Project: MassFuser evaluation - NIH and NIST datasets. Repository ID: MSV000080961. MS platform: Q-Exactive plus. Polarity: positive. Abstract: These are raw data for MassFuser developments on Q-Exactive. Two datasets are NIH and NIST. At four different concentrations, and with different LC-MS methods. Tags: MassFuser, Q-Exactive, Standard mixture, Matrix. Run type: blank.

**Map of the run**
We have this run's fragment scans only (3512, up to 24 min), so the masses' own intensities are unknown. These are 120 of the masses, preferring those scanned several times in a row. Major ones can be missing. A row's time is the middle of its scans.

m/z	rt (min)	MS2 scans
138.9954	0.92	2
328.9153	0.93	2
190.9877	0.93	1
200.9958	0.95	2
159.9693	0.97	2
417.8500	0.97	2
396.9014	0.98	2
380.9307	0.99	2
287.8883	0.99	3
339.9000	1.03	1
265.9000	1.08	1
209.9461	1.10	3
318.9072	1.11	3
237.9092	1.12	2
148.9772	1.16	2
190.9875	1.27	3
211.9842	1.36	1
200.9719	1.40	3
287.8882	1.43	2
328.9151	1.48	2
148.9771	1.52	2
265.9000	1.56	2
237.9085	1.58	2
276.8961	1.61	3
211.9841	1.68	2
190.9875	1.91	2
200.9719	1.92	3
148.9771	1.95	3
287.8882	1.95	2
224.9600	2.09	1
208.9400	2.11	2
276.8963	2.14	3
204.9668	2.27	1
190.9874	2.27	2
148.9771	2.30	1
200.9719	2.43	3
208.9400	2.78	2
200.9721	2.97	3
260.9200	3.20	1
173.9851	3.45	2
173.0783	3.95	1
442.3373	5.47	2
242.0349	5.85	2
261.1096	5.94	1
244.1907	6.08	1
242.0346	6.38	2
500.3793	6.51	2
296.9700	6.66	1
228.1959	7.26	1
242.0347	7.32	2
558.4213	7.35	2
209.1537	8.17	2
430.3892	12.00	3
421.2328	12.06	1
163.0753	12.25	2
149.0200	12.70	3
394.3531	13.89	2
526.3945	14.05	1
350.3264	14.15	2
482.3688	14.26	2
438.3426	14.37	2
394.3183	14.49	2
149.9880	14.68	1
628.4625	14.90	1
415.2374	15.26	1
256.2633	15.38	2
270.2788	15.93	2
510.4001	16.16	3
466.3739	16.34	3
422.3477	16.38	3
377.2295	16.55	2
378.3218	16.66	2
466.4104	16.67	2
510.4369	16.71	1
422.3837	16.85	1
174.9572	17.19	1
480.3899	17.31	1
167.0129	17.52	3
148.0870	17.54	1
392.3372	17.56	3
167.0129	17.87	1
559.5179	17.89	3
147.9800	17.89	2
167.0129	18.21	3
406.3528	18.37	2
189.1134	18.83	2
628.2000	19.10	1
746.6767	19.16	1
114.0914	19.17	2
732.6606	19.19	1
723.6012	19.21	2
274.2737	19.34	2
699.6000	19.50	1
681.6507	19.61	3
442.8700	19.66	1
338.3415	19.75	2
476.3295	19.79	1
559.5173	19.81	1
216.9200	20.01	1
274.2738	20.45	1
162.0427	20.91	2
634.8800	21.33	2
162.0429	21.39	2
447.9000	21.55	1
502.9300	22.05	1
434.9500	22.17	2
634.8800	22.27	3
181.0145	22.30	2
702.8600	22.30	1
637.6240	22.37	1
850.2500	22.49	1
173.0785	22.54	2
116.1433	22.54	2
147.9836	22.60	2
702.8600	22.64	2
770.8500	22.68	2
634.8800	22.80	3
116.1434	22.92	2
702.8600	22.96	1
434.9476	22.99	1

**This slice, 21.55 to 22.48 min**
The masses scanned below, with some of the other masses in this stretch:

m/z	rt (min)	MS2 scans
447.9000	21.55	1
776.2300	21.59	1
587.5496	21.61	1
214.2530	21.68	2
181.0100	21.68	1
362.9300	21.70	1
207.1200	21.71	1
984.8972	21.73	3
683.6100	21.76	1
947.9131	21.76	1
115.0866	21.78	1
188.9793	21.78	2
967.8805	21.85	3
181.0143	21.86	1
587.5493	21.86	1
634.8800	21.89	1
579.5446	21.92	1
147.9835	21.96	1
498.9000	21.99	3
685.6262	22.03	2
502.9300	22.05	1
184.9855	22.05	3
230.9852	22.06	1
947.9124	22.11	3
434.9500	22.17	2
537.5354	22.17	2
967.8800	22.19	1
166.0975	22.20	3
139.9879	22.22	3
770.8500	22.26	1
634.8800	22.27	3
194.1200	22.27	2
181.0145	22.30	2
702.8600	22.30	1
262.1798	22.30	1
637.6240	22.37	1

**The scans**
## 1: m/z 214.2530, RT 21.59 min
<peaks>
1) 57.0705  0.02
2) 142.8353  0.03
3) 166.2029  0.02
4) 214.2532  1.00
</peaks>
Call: Best ion formula, uncertain: C14H32N+. This scan alone may not settle the call.

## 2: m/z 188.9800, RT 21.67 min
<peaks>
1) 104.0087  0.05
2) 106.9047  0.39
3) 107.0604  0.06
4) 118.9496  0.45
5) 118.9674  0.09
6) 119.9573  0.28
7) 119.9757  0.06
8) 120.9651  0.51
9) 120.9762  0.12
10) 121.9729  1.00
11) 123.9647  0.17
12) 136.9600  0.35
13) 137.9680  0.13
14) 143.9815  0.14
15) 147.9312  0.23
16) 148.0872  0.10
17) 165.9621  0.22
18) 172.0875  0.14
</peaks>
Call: Likely inorganic or metal-containing ion. Estimated probability 0.80.

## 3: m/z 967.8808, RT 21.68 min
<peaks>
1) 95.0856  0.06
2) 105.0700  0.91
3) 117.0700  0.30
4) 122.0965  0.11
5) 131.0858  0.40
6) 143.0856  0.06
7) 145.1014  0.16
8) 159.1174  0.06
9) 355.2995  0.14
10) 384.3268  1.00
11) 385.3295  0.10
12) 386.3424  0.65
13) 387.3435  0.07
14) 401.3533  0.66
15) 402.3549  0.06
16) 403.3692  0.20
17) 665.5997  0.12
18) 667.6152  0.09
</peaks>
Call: No formula scored well. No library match.

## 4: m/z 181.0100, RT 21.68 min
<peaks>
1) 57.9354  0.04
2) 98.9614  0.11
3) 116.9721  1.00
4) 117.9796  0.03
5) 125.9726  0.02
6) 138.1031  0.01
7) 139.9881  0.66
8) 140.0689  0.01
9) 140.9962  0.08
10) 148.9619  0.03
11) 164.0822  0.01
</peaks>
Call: Likely inorganic or metal-containing ion. Estimated probability 0.80.

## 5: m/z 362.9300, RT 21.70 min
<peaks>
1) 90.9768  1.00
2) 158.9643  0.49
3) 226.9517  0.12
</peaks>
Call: Likely salt cluster ion. Estimated probability 0.97.

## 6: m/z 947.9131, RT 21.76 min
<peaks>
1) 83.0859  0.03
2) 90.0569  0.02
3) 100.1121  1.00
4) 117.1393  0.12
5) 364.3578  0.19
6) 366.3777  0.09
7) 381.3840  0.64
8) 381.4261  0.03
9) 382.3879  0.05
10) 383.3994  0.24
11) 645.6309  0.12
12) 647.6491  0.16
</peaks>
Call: No formula scored well. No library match.

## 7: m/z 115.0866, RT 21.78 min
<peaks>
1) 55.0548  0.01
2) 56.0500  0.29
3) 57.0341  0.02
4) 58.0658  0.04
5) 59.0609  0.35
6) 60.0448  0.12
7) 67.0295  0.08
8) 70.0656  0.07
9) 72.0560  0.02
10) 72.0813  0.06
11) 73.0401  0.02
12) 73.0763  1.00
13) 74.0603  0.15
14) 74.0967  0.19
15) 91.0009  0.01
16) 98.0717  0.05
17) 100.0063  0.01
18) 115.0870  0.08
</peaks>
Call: C5H11N2O+; most likely C5H10N2O as [M+H]+. No structure assigned. Estimated probability 0.89.
Peak assignments: 56.0500 C3H6N+ loss of C2H5NO; 58.0658 C3H8N+ loss of C2H3NO; 59.0609 C2H7N2+ loss of C3H4O; 60.0448 C2H6NO+ loss of C3H5N; 67.0295 C3H3N2+; 70.0656 C4H8N+ loss of CH3NO; 72.0813 C4H10N+ loss of HNCO; 73.0763 C3H9N2+ loss of C2H2O; 74.0603 C3H8NO+ loss of C2H3N; 115.0870 C5H11N2O+ (precursor)
Candidates for C5H10N2O [M+H]+, with the chance of each: N-(1-aminopropylidene)acetamide, CCC(N)=NC(C)=O, p=0.12; N-ethanimidoyl-N-methylacetamide, CC(=N)N(C)C(C)=O, p=0.05; not listed, p=0.83

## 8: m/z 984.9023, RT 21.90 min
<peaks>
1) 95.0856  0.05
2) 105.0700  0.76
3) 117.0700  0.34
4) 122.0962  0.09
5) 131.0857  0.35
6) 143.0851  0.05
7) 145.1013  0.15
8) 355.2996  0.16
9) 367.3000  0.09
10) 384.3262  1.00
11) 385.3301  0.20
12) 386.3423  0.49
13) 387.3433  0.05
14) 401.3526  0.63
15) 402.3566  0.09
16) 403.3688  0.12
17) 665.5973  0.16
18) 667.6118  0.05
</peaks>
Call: No formula scored well. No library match.

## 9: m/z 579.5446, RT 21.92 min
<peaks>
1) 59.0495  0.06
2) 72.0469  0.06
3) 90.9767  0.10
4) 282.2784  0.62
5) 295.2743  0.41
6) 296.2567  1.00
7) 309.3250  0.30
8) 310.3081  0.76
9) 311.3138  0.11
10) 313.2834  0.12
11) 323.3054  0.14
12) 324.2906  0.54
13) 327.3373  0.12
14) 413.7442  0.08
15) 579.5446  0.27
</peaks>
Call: Best ion formula, uncertain: C36H71N2O3+. Estimated probability 0.51.
Peak assignments: 59.0495 C3H7O+; 282.2784 C18H36NO+; 295.2743 C18H35N2O+; 296.2567 C18H34NO2+; 309.3250 C20H41N2+; 313.2834 C18H37N2O2+; 323.3054 C20H39N2O+; 324.2906 C20H38NO2+; 327.3373 C20H43N2O+; 579.5446 C36H71N2O3+ (precursor)

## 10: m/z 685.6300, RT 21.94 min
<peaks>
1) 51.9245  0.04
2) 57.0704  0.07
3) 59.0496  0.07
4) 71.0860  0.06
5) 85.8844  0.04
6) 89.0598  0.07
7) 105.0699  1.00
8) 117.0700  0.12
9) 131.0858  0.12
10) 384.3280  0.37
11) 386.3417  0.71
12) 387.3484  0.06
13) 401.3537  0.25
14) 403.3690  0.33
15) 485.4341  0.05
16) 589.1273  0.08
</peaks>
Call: C44H81N2O3+; most likely C44H80N2O3 as [M+H]+. No structure assigned. Estimated probability 0.83.
Peak assignments: 57.0704 C4H9+; 59.0496 C3H7O+; 71.0860 C5H11+; 105.0699 C8H9+; 117.0700 C9H9+; 131.0858 C10H11+; 384.3280 C26H42NO+; 386.3417 C26H44NO+; 401.3537 C26H45N2O+; 403.3690 C26H47N2O+; 485.4341 C33H57O2+

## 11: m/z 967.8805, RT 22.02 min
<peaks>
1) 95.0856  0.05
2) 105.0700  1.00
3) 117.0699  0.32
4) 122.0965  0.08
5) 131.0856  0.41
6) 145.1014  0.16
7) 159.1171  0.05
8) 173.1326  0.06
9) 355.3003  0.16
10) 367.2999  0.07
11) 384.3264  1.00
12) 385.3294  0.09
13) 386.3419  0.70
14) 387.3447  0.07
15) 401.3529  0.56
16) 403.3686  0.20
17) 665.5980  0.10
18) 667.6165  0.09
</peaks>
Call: No formula scored well. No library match.

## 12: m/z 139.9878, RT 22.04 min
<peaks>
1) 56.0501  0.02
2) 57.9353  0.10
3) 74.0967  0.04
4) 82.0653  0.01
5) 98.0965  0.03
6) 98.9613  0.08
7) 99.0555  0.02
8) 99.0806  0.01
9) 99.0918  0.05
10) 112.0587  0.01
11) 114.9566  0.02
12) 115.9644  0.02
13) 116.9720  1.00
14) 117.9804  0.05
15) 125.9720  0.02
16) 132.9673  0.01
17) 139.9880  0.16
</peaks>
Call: Probably not a sample metabolite as such: nickel adduct ion, NiC4H6N2+. Estimated probability 0.60.

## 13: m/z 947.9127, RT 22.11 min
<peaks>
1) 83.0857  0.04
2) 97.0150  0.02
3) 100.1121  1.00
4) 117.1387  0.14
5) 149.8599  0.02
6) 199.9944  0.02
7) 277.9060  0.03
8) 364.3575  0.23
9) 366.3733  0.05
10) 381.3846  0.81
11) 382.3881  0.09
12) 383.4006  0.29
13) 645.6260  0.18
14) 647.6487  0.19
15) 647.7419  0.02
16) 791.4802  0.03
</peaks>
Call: No formula scored well. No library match.

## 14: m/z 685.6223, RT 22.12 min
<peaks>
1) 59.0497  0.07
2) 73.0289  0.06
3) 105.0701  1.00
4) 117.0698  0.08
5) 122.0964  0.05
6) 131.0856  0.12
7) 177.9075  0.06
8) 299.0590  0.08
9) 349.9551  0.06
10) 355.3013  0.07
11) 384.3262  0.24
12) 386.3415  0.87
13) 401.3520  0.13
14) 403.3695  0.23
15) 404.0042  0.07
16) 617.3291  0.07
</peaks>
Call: C44H81N2O3+; most likely C44H80N2O3 as [M+H]+. No structure assigned. Estimated probability 0.82. Likely class: Fatty Acyls.
Peak assignments: 59.0497 C3H7O+; 73.0289 C3H5O2+; 105.0701 C8H9+; 117.0698 C9H9+; 122.0964 C8H12N+; 131.0856 C10H11+; 355.3013 C25H39O+; 384.3262 C26H42NO+; 386.3415 C26H44NO+; 401.3520 C26H45N2O+; 403.3695 C26H47N2O+

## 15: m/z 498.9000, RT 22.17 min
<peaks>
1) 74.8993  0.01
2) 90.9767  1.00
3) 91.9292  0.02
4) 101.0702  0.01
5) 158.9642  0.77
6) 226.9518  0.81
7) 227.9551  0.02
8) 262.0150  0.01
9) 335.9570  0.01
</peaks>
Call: Likely salt cluster ion. Estimated probability 0.96.

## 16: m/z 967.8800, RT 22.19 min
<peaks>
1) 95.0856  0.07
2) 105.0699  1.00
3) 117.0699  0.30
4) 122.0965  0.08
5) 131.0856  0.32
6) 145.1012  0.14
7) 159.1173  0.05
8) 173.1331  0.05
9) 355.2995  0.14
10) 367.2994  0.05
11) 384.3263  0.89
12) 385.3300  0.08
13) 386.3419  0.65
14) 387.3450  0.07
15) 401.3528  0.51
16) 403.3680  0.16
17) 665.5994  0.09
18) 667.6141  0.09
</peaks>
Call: No formula scored well. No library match.

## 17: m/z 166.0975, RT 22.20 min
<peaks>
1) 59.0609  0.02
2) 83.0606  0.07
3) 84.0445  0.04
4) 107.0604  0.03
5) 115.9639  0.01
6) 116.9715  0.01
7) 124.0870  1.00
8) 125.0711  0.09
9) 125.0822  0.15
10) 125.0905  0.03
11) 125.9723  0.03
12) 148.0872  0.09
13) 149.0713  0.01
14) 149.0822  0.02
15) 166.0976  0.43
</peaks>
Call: C8H12N3O+; most likely C8H11N3O as [M+H]+. No structure assigned. Estimated probability 0.89.
Peak assignments: 83.0606 C4H7N2+ loss of C4H5NO; 124.0870 C6H10N3+ loss of C2H2O; 125.0711 C6H9N2O+ loss of C2H3N; 148.0872 C8H10N3+ loss of H2O; 166.0976 C8H12N3O+ (precursor)
Candidates for C8H11N3O [M+H]+, with the chance of each: N-(2,5-dimethylpyrimidin-4-yl)acetamide, CC(=O)Nc1nc(C)ncc1C (in silico), p=0.09; CC(=O)Nc1cnc(C)nc1C (in silico), p=0.04; CC(=O)Nc1nc(C)cnc1C (in silico), p=0.04; not listed, p=0.83

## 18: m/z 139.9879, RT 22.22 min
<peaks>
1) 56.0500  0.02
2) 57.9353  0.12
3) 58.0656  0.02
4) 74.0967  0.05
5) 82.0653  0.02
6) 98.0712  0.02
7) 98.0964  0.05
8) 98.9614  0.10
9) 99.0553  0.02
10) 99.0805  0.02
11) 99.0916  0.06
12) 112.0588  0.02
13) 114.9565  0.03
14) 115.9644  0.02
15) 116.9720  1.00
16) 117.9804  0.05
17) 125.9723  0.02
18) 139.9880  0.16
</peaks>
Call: Probably not a sample metabolite as such: nickel adduct ion, NiC4H6N2+. Estimated probability 0.60.

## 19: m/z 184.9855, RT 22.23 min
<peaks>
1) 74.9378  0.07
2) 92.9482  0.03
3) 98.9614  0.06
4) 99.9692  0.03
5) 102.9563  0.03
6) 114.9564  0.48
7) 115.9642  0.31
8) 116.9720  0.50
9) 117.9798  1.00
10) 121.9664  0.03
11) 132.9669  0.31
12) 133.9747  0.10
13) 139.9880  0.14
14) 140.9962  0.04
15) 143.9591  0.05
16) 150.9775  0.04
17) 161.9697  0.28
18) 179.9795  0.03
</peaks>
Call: Likely inorganic or metal-containing ion. Estimated probability 0.80.

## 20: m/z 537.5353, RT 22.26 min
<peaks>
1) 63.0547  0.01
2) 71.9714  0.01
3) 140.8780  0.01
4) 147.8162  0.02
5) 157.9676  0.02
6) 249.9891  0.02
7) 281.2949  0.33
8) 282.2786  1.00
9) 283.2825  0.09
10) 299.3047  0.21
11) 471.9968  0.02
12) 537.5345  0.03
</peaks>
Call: [M+H]+ of C34H68N2O2; a weak lead is N-[2-(hexadecanoylamino)ethyl]hexadecanamide, CCCCCCCCCCCCCCCC(=O)NCCNC(=O)CCCCCCCCCCCCCCC or something close to it. Estimated probability 0.68.
Peak assignments: 281.2949 C18H37N2+; 282.2786 C18H36NO+; 299.3047 C18H39N2O+; 537.5345 C34H69N2O2+ (precursor)

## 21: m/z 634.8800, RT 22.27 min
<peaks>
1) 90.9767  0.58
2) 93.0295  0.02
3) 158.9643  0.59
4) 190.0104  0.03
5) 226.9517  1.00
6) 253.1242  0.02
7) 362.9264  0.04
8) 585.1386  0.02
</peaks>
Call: Likely salt cluster ion. Estimated probability 0.80.

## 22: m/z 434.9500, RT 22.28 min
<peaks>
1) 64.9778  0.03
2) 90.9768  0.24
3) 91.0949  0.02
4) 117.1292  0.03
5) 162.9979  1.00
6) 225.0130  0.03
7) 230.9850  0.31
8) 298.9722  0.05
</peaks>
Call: Likely inorganic or metal-containing ion. Estimated probability 0.80.

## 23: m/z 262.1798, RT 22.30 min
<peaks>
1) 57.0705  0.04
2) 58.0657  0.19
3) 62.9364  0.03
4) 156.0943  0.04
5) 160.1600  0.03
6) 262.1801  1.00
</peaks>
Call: Best ion formula, uncertain: C16H24NO2+. This scan alone may not settle the call. Estimated probability 0.86.
Peak assignments: 57.0705 C4H9+; 58.0657 C3H8N+; 262.1801 C16H24NO2+ (precursor)

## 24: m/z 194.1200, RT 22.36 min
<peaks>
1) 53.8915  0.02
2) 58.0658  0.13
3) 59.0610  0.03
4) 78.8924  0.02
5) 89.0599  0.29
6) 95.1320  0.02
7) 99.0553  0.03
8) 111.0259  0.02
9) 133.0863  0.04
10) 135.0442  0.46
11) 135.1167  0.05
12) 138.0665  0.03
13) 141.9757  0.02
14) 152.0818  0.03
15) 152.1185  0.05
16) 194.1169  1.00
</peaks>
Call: C11H16NO2+; most likely C11H15NO2 as [M+H]+. No structure assigned. Estimated probability 0.80.
Peak assignments: 58.0658 C3H8N+ loss of C8H8O2; 135.0442 C8H7O2+ loss of C3H9N; 135.1167 C10H15+ loss of CHNO2; 194.1169 C11H16NO2+ (precursor)

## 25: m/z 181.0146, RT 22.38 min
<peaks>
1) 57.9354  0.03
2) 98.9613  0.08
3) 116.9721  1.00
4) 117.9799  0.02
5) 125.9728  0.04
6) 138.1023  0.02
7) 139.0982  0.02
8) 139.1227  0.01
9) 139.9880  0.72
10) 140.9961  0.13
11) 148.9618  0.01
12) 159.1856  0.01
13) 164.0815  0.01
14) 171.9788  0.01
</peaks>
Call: Likely inorganic or metal-containing ion. Estimated probability 0.80.

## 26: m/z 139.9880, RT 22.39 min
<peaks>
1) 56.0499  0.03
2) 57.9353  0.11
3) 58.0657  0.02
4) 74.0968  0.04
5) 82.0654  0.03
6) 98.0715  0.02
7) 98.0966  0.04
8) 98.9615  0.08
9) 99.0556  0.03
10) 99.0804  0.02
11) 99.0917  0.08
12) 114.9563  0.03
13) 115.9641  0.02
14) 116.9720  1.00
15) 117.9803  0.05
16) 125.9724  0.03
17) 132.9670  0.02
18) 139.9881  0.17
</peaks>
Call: Probably not a sample metabolite as such: nickel adduct ion, NiC4H6N2+. Estimated probability 0.60.

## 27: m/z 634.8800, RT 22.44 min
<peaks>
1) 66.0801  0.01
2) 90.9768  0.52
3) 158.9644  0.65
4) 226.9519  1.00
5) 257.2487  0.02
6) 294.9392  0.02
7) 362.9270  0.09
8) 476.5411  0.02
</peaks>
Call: Likely salt cluster ion. Estimated probability 0.80.

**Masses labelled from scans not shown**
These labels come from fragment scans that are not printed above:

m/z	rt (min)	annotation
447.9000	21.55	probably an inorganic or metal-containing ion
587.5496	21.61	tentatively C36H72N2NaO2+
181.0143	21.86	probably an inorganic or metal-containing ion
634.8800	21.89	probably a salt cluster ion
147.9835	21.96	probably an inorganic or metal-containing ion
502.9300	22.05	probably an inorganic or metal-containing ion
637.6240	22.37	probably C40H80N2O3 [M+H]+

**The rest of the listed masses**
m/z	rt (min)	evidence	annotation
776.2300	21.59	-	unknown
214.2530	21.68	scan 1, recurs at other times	tentatively C14H32N+ (perhaps background, or a peak's tail)
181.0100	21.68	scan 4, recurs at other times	probably an inorganic or metal-containing ion (perhaps background, or a peak's tail)
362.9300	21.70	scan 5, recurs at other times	probably a salt cluster ion (perhaps background, or a peak's tail)
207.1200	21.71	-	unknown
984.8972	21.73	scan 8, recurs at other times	unknown (perhaps background, or a peak's tail)
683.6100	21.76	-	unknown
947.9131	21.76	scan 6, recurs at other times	unknown (perhaps background, or a peak's tail)
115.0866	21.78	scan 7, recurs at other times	probably C5H10N2O [M+H]+ (perhaps background, or a peak's tail)
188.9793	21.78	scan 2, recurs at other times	probably an inorganic or metal-containing ion (perhaps background, or a peak's tail)
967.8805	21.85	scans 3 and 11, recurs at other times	unknown (perhaps background, or a peak's tail)
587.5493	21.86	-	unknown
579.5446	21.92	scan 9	tentatively C36H71N2O3+
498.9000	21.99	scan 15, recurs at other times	probably a salt cluster ion (perhaps background, or a peak's tail)
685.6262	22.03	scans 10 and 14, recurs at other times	probably C44H80N2O3 [M+H]+ (perhaps background, or a peak's tail)
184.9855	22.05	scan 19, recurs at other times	probably an inorganic or metal-containing ion (perhaps background, or a peak's tail)
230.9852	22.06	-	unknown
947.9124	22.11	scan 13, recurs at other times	unknown (perhaps background, or a peak's tail)
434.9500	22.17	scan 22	probably an inorganic or metal-containing ion
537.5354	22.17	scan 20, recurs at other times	tentatively N-[2-(hexadecanoylamino)ethyl]hexadecanamide or an isomer, C34H68N2O2 [M+H]+, usually a lab contaminant (perhaps background, or a peak's tail)
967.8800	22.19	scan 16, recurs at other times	unknown (perhaps background, or a peak's tail)
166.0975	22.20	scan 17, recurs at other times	probably C8H11N3O [M+H]+ (perhaps background, or a peak's tail)
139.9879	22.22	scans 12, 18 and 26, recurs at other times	probably a nickel adduct ion (perhaps background, or a peak's tail)
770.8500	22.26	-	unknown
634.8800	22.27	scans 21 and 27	probably a salt cluster ion
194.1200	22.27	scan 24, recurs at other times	probably C11H15NO2 [M+H]+ (perhaps background, or a peak's tail)
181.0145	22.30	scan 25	probably an inorganic or metal-containing ion
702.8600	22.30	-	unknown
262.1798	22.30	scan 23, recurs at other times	tentatively C16H24NO2+ (perhaps background, or a peak's tail)